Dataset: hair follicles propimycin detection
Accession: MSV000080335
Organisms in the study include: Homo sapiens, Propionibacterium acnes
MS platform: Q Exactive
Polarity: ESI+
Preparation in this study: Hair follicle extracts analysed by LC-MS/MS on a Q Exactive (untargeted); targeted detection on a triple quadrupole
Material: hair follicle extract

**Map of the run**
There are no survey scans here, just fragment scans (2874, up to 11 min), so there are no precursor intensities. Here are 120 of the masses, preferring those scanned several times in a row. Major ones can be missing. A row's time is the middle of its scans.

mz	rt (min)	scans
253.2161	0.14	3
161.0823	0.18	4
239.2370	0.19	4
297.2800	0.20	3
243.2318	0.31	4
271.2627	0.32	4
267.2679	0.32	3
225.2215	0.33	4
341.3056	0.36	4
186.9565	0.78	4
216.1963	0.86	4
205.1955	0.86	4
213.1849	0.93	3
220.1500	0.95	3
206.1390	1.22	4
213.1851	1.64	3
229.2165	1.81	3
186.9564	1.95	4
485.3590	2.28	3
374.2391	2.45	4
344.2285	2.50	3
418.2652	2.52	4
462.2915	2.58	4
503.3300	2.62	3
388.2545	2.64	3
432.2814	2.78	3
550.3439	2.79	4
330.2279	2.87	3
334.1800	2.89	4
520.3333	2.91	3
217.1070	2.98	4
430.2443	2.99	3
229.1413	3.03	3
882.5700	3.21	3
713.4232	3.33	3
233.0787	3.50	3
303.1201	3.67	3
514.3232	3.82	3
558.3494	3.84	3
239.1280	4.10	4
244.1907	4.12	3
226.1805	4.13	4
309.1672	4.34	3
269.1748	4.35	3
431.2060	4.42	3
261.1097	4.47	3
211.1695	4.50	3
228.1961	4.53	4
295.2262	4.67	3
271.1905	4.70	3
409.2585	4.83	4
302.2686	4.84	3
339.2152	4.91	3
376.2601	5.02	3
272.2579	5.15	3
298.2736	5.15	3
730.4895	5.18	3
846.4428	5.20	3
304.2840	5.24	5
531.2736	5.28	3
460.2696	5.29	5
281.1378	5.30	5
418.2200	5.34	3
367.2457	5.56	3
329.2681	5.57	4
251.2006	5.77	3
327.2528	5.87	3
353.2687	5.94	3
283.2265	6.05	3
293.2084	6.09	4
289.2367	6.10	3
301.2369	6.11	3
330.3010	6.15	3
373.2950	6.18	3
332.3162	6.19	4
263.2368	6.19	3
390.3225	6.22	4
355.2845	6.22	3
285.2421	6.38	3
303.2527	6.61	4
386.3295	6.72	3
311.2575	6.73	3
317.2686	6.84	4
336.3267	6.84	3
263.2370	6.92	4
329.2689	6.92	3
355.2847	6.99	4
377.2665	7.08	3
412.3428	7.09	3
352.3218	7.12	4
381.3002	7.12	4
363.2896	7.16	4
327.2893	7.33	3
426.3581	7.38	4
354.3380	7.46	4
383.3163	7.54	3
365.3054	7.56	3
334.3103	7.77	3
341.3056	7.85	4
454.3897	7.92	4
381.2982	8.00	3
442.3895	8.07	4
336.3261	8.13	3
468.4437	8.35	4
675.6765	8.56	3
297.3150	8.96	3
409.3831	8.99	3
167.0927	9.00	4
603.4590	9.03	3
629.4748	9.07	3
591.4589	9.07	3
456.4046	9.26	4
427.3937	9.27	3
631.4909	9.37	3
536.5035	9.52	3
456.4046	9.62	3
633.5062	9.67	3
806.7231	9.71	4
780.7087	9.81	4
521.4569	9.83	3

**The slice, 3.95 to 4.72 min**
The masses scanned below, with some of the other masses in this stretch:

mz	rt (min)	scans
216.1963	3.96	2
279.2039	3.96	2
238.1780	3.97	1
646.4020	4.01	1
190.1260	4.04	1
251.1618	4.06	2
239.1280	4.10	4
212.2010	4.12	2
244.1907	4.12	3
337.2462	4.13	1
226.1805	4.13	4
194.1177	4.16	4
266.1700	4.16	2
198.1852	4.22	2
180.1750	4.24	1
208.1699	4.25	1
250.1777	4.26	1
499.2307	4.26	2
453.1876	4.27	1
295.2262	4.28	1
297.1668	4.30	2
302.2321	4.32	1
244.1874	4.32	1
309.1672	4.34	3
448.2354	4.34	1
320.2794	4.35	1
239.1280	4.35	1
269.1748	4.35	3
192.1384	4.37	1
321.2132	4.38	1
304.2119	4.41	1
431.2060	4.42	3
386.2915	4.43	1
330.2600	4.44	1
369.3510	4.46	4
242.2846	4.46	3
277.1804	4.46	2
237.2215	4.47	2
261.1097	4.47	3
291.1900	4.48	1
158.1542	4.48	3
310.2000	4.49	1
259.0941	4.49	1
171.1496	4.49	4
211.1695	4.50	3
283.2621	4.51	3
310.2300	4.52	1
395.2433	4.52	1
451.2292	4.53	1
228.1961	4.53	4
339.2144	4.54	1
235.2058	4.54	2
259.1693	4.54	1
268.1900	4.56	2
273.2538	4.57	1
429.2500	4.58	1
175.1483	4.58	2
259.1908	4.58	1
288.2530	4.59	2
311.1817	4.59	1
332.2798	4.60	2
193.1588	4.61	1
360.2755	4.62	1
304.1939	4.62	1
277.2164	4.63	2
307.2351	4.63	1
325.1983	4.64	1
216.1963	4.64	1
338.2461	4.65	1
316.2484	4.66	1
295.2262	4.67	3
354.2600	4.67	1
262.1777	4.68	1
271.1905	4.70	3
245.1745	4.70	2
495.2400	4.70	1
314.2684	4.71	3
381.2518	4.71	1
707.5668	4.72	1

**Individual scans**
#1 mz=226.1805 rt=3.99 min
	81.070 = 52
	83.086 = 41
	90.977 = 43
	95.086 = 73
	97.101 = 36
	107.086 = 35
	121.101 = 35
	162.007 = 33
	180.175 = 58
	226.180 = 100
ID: Tentative composition C13H24NO2+.
Peak assignments:
- 226.180: precursor
- 180.175: C12H22N+ (loss of CH2O2)
- 107.086: C8H11+ (loss of C5H13NO2)
- 97.101: C7H13+ (loss of C6H11NO2)
- 95.086: C7H11+ (loss of C6H13NO2)
- 83.086: C6H11+ (loss of C7H13NO2)
- 81.070: C6H9+ (loss of C7H15NO2)

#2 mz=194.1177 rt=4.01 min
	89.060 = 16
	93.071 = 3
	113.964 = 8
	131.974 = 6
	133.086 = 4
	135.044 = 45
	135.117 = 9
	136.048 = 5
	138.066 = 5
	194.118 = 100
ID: The ion is C11H16NO2+.
Peak assignments:
- 194.118: precursor
- 135.044: C8H7O2+ (loss of C3H9N)

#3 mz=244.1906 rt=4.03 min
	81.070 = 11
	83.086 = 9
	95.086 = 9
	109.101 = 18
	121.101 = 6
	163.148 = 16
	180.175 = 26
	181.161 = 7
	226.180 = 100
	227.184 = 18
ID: Ion C13H26NO3+, likely [M+H]+ of C13H25NO3; structure open.
Peak assignments:
- 226.180: C13H24NO2+ (loss of H2O)
- 180.175: C12H22N+ (loss of CH2O2 + H2O)
- 163.148: C12H19+
- 109.101: C8H13+ (loss of C5H13NO3)
- 95.086: C7H11+ (loss of C6H15NO3)
- 83.086: C6H11+ (loss of C7H15NO3)
- 81.070: C6H9+ (loss of C7H17NO3)

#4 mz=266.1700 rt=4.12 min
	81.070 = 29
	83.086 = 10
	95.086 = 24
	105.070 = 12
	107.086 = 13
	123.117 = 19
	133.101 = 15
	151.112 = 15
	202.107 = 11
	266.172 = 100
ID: Low-mass fragments fit 133.101 C10H13+, 107.086 C8H11+, 105.070 C8H9+, 95.086 C7H11+, 83.086 C6H11+, 81.070 C6H9+.

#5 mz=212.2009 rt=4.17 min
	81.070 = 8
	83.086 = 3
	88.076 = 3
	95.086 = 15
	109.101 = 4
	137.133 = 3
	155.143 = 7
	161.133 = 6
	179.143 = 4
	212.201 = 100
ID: The ion is C13H26NO+.
Peak assignments:
- 212.201: precursor
- 155.143: C10H19O+ (loss of C3H7N)
- 137.133: C10H17+ (loss of C3H9NO)
- 109.101: C8H13+ (loss of C5H13NO)
- 95.086: C7H11+ (loss of C6H15NO)
- 88.076: C4H10NO+ (loss of C9H16)
- 83.086: C6H11+ (loss of C7H15NO)
- 81.070: C6H9+ (loss of C7H17NO)

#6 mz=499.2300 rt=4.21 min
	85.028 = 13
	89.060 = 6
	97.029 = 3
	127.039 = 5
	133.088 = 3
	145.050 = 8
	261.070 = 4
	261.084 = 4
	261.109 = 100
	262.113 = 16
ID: Tentative composition C26H36NaO8+.
Peak assignments:
- 261.109: C13H18NaO4+
- 145.050: C6H9O4+
- 127.039: C6H7O3+
- 89.060: C4H9O2+
- 85.028: C4H5O2+

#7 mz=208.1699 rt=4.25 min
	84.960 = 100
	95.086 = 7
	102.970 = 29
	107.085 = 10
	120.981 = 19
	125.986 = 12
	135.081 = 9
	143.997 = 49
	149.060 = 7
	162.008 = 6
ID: The ion is C13H22NO+. Another ion of the same compound would help confirm this. Some main peaks are unassigned, so the spectrum may be mixed.

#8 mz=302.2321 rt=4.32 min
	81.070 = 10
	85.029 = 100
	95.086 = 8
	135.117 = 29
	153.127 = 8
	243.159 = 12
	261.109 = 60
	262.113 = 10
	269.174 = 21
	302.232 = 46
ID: The ion is C16H32NO4+.
Peak assignments:
- 302.232: precursor
- 243.159: C13H23O4+ (loss of C3H9N)
- 153.127: C10H17O+ (loss of C6H15NO3)
- 95.086: C7H11+
- 85.029: C4H5O2+
- 81.070: C6H9+

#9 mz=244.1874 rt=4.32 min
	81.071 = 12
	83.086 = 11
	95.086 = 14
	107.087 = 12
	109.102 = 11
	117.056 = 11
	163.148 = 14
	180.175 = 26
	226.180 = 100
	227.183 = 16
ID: Unassigned.

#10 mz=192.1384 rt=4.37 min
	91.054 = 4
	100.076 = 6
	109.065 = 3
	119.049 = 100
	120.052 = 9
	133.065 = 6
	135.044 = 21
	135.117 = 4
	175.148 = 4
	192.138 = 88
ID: The ion is C12H18NO+.
Peak assignments:
- 192.138: precursor
- 133.065: C9H9O+ (loss of C3H9N)
- 119.049: C8H7O+ (loss of C4H11N)
- 100.076: C5H10NO+ (loss of C7H8)

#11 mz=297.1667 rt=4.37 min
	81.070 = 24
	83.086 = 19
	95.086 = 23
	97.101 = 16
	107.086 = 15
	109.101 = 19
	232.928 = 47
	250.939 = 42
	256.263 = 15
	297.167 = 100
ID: Low-mass fragments fit 109.101 C8H13+, 107.086 C8H11+, 97.101 C7H13+, 95.086 C7H11+, 83.086 C6H11+, 81.070 C6H9+.

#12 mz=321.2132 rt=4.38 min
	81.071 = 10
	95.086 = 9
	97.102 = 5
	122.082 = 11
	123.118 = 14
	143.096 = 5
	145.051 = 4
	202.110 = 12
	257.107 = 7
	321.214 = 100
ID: Low-mass fragments fit 97.102 C7H13+, 95.086 C7H11+, 81.071 C6H9+.

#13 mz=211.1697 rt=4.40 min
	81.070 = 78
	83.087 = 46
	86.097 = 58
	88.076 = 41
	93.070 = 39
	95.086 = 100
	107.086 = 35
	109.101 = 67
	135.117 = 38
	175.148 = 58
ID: Losses from the precursor: 2 H2O to 175.148. Low-mass fragments fit 109.101 C8H13+, 107.086 C8H11+, 95.086 C7H11+, 93.070 C7H9+, 83.087 C6H11+, 81.070 C6H9+.

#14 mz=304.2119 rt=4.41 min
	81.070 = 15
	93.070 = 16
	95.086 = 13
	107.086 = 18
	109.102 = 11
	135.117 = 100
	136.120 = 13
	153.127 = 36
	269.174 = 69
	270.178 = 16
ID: Tentative composition C15H30NO5+.
Peak assignments:
- 269.174: C15H25O4+ (loss of H2O + NH3)
- 153.127: C10H17O+ (loss of C5H13NO4)
- 107.086: C8H11+
- 95.086: C7H11+
- 93.070: C7H9+
- 81.070: C6H9+

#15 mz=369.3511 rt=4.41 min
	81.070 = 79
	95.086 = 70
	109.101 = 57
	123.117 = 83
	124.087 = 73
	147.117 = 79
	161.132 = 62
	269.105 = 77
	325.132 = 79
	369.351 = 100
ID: Low-mass fragments fit 161.132 C12H17+, 147.117 C11H15+, 109.101 C8H13+, 95.086 C7H11+, 81.070 C6H9+.

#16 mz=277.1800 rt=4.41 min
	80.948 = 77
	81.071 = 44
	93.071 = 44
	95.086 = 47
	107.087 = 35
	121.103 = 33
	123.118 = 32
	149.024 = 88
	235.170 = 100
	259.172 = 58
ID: Losses from the precursor: C2H2O to 235.170. Low-mass fragments fit 95.086 C7H11+, 93.071 C7H9+, 81.071 C6H9+.

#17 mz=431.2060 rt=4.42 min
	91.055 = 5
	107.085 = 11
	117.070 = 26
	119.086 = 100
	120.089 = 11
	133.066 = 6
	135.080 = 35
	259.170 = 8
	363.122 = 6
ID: Tentative composition C24H31O7+.
Peak assignments:
- 259.170: C17H23O2+ (loss of C7H8O5)
- 135.080: C9H11O+
- 119.086: C9H11+
- 117.070: C9H9+
- 107.085: C8H11+
- 91.055: C7H7+

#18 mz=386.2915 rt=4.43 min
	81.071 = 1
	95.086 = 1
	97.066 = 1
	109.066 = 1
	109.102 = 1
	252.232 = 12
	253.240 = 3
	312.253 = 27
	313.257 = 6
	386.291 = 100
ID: Tentative composition C21H40NO5+.
Peak assignments:
- 386.291: precursor
- 312.253: C18H34NO3+ (loss of C3H6O2)
- 252.232: C16H30NO+ (loss of C5H10O4)

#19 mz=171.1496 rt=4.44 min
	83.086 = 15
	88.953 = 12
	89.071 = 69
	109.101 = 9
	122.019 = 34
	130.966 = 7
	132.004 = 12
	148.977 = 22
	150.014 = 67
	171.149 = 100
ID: Tentative composition C9H19N2O+. This spectrum alone may not be enough to confirm it.

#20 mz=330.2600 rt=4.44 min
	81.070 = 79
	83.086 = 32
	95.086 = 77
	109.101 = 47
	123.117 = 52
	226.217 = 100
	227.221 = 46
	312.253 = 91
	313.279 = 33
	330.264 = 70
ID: Low-mass fragments fit 109.101 C8H13+, 95.086 C7H11+, 83.086 C6H11+, 81.070 C6H9+.

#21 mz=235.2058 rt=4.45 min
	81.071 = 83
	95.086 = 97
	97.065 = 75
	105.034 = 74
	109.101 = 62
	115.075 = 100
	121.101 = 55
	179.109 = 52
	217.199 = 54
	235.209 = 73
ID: The ion is C16H27O+.

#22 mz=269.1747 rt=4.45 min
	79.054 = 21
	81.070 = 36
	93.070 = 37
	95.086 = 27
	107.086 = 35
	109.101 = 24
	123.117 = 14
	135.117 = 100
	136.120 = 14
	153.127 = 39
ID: The ion is C15H25O4+.
Peak assignments:
- 153.127: C10H17O+ (loss of C5H8O3)
- 109.101: C8H13+ (loss of C7H12O4)
- 107.086: C8H11+ (loss of C7H14O4)
- 95.086: C7H11+ (loss of C8H14O4)
- 93.070: C7H9+ (loss of C8H16O4)
- 81.070: C6H9+ (loss of C9H16O4)
- 79.054: C6H7+ (loss of C9H18O4)

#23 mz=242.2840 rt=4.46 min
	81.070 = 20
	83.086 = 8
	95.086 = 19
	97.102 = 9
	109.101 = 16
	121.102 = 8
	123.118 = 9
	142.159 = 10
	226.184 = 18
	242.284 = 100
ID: Tentative composition C16H36N+.

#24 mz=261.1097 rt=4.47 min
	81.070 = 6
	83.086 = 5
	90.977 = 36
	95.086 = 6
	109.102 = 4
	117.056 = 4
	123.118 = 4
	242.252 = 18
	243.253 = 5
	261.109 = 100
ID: Tentative composition C13H18NaO4+. Another ion of the same compound would help confirm this.

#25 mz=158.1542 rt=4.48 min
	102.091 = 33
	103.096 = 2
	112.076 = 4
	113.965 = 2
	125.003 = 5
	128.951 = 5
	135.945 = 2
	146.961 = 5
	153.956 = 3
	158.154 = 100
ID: Ion C9H20NO+, likely [M+H]+ of C9H19NO; structure open.
Peak assignments:
- 158.154: precursor
- 102.091: C5H12NO+ (loss of C4H8)

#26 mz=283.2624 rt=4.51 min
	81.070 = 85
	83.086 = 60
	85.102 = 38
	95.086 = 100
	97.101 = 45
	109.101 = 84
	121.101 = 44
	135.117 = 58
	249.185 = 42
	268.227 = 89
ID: Ion C18H35O2+, likely [M+H]+ of C18H34O2; structure open.
Peak assignments:
- 109.101: C8H13+ (loss of C10H22O2)
- 97.101: C7H13+ (loss of C11H22O2)
- 95.086: C7H11+ (loss of C11H24O2)
- 85.102: C6H13+ (loss of C12H22O2)
- 83.086: C6H11+
- 81.070: C6H9+

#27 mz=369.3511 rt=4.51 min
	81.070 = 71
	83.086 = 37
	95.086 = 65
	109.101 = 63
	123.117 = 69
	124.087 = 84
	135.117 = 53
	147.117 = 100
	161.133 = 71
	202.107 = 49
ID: Low-mass fragments fit 161.133 C12H17+, 147.117 C11H15+, 109.101 C8H13+, 95.086 C7H11+, 83.086 C6H11+, 81.070 C6H9+.

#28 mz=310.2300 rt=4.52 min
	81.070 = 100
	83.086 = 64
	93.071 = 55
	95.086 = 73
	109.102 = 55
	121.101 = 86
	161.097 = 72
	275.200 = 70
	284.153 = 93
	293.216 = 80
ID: Low-mass fragments fit 95.086 C7H11+, 83.086 C6H11+, 81.070 C6H9+.

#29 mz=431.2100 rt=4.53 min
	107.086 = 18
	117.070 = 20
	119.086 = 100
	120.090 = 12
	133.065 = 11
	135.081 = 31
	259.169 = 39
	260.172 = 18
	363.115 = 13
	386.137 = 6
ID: Tentative composition C24H31O7+.
Peak assignments:
- 259.169: C17H23O2+ (loss of C7H8O5)
- 135.081: C9H11O+
- 133.065: C9H9O+
- 119.086: C9H11+
- 117.070: C9H9+
- 107.086: C8H11+

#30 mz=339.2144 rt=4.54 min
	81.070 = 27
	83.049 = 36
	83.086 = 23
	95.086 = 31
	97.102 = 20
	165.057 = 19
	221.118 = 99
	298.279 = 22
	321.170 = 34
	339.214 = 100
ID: Tentative composition C17H32NaO5+. Another ion of the same compound would help confirm this.

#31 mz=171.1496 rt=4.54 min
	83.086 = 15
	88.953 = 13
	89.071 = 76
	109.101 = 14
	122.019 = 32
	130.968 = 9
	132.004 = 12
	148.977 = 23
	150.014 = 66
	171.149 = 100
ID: Tentative composition C9H19N2O+. This spectrum alone may not be enough to confirm it.

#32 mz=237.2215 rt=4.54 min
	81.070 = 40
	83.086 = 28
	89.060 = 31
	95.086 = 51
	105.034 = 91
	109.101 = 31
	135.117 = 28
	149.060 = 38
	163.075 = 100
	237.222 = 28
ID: The ion is C16H29O+.
Peak assignments:
- 237.222: precursor
- 109.101: C8H13+ (loss of C8H16O)
- 95.086: C7H11+ (loss of C9H18O)
- 83.086: C6H11+ (loss of C10H18O)
- 81.070: C6H9+ (loss of C10H20O)

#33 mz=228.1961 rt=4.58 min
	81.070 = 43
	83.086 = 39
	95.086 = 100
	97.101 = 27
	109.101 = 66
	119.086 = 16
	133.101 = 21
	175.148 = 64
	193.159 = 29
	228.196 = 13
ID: The ion is C13H26NO2+. Likely class: Fatty Acyls.
Peak assignments:
- 228.196: precursor
- 193.159: C13H21O+ (loss of H2O + NH3)
- 175.148: C13H19+ (loss of 2 H2O + NH3)
- 133.101: C10H13+
- 119.086: C9H11+
- 109.101: C8H13+ (loss of C5H13NO2)
- 97.101: C7H13+ (loss of C6H13NO2)
- 95.086: C7H11+ (loss of C6H15NO2)
- 83.086: C6H11+ (loss of C7H15NO2)
- 81.070: C6H9+ (loss of C7H17NO2)

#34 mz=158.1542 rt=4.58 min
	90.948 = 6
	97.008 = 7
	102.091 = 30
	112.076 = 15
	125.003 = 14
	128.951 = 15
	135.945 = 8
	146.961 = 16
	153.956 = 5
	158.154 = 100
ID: Tentative composition C9H20NO+.

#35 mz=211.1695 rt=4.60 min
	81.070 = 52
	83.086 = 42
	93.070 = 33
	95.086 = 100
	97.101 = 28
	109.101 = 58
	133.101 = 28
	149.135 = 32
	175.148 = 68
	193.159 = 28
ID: Losses from the precursor: H2O to 193.159, 2 H2O to 175.148. Low-mass fragments fit 109.101 C8H13+, 97.101 C7H13+, 95.086 C7H11+, 93.070 C7H9+, 83.086 C6H11+, 81.070 C6H9+.

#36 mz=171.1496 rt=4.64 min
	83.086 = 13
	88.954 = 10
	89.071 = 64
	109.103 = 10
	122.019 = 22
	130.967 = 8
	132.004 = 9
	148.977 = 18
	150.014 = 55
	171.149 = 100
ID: Tentative composition C9H19N2O+. This spectrum alone may not be enough to confirm it.

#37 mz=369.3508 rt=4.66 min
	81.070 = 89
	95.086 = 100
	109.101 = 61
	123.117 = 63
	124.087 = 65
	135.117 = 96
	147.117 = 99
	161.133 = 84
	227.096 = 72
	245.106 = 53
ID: Low-mass fragments fit 161.133 C12H17+, 147.117 C11H15+, 109.101 C8H13+, 95.086 C7H11+, 81.070 C6H9+.

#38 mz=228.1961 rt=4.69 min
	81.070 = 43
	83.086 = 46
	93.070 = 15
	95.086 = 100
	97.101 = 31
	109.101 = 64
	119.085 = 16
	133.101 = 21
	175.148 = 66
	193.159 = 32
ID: The ion is C13H26NO2+. Likely class: Fatty Acyls.
Peak assignments:
- 193.159: C13H21O+ (loss of H2O + NH3)
- 175.148: C13H19+ (loss of 2 H2O + NH3)
- 133.101: C10H13+
- 119.085: C9H11+
- 109.101: C8H13+ (loss of C5H13NO2)
- 97.101: C7H13+ (loss of C6H13NO2)
- 95.086: C7H11+ (loss of C6H15NO2)
- 93.070: C7H9+
- 83.086: C6H11+ (loss of C7H15NO2)
- 81.070: C6H9+ (loss of C7H17NO2)

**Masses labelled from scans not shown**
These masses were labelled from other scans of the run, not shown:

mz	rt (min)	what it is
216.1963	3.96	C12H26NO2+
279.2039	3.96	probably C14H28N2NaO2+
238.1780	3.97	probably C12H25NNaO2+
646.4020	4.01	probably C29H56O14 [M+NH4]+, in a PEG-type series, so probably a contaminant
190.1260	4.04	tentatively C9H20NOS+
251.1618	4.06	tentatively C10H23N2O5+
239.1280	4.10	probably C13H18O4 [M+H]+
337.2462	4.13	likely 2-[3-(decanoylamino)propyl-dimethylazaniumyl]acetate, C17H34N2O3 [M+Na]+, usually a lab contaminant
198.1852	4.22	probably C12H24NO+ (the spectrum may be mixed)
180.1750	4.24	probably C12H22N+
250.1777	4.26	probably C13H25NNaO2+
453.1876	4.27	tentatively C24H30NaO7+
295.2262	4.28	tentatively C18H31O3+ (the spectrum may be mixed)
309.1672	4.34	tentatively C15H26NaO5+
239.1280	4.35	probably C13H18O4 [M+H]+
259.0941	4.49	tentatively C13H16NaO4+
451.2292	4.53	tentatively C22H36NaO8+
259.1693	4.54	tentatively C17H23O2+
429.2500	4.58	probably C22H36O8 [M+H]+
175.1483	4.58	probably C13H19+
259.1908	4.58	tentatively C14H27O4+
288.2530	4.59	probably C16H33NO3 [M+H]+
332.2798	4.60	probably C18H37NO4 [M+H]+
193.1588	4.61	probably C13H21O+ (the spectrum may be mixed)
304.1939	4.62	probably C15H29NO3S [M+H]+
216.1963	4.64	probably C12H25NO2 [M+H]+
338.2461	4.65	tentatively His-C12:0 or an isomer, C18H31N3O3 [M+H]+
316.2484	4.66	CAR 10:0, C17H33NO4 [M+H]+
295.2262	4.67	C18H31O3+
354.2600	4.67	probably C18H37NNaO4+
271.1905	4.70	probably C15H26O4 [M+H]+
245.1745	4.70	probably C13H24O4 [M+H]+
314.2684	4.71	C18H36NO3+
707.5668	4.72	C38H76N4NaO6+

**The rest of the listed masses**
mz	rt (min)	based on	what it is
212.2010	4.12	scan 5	C13H26NO+
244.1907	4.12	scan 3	probably C13H25NO3 [M+H]+
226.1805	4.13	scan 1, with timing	probably [M+H-H2O]+ of the molecule that gives 244.1907 (C13H25NO3)
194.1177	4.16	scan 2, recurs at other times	C11H16NO2+ (perhaps background, or a peak's tail)
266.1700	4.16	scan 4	unlabelled
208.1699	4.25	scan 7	probably C13H22NO+ (the spectrum may be mixed)
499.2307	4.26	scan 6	tentatively C26H36NaO8+
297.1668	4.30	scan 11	unlabelled
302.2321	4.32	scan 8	C16H32NO4+
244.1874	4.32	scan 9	unlabelled
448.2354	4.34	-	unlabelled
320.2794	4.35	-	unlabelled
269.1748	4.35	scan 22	C15H25O4+
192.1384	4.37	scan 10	C12H18NO+
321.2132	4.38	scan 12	unlabelled
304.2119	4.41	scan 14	tentatively C15H30NO5+
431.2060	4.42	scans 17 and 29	tentatively C24H31O7+
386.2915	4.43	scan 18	tentatively C21H40NO5+
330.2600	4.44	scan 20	unlabelled
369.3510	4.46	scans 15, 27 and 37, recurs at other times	unlabelled (perhaps background, or a peak's tail)
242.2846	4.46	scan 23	tentatively C16H36N+
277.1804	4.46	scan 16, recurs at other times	unlabelled (perhaps background, or a peak's tail)
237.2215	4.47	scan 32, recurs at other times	C16H29O+ (perhaps background, or a peak's tail)
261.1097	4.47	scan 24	tentatively C13H18NaO4+
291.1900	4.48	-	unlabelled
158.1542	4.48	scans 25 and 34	probably C9H19NO [M+H]+
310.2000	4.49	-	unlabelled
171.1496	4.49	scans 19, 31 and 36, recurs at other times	tentatively C9H19N2O+ (perhaps background, or a peak's tail)
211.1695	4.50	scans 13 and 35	unlabelled
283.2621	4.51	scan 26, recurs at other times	probably C18H34O2 [M+H]+ (perhaps background, or a peak's tail)
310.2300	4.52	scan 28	unlabelled
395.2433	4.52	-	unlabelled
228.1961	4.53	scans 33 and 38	C13H26NO2+
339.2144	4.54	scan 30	tentatively C17H32NaO5+
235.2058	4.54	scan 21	probably C16H27O+
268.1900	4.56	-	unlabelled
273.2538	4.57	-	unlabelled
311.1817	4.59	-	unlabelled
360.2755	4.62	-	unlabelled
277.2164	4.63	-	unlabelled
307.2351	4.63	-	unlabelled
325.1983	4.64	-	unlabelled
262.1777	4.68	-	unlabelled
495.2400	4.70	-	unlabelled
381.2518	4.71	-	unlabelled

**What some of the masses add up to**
- At 4.12 min, 2 masses probably come from one molecule, C13H25NO3: 244.1907 [M+H]+ and 226.1805 [M+H-H2O]+.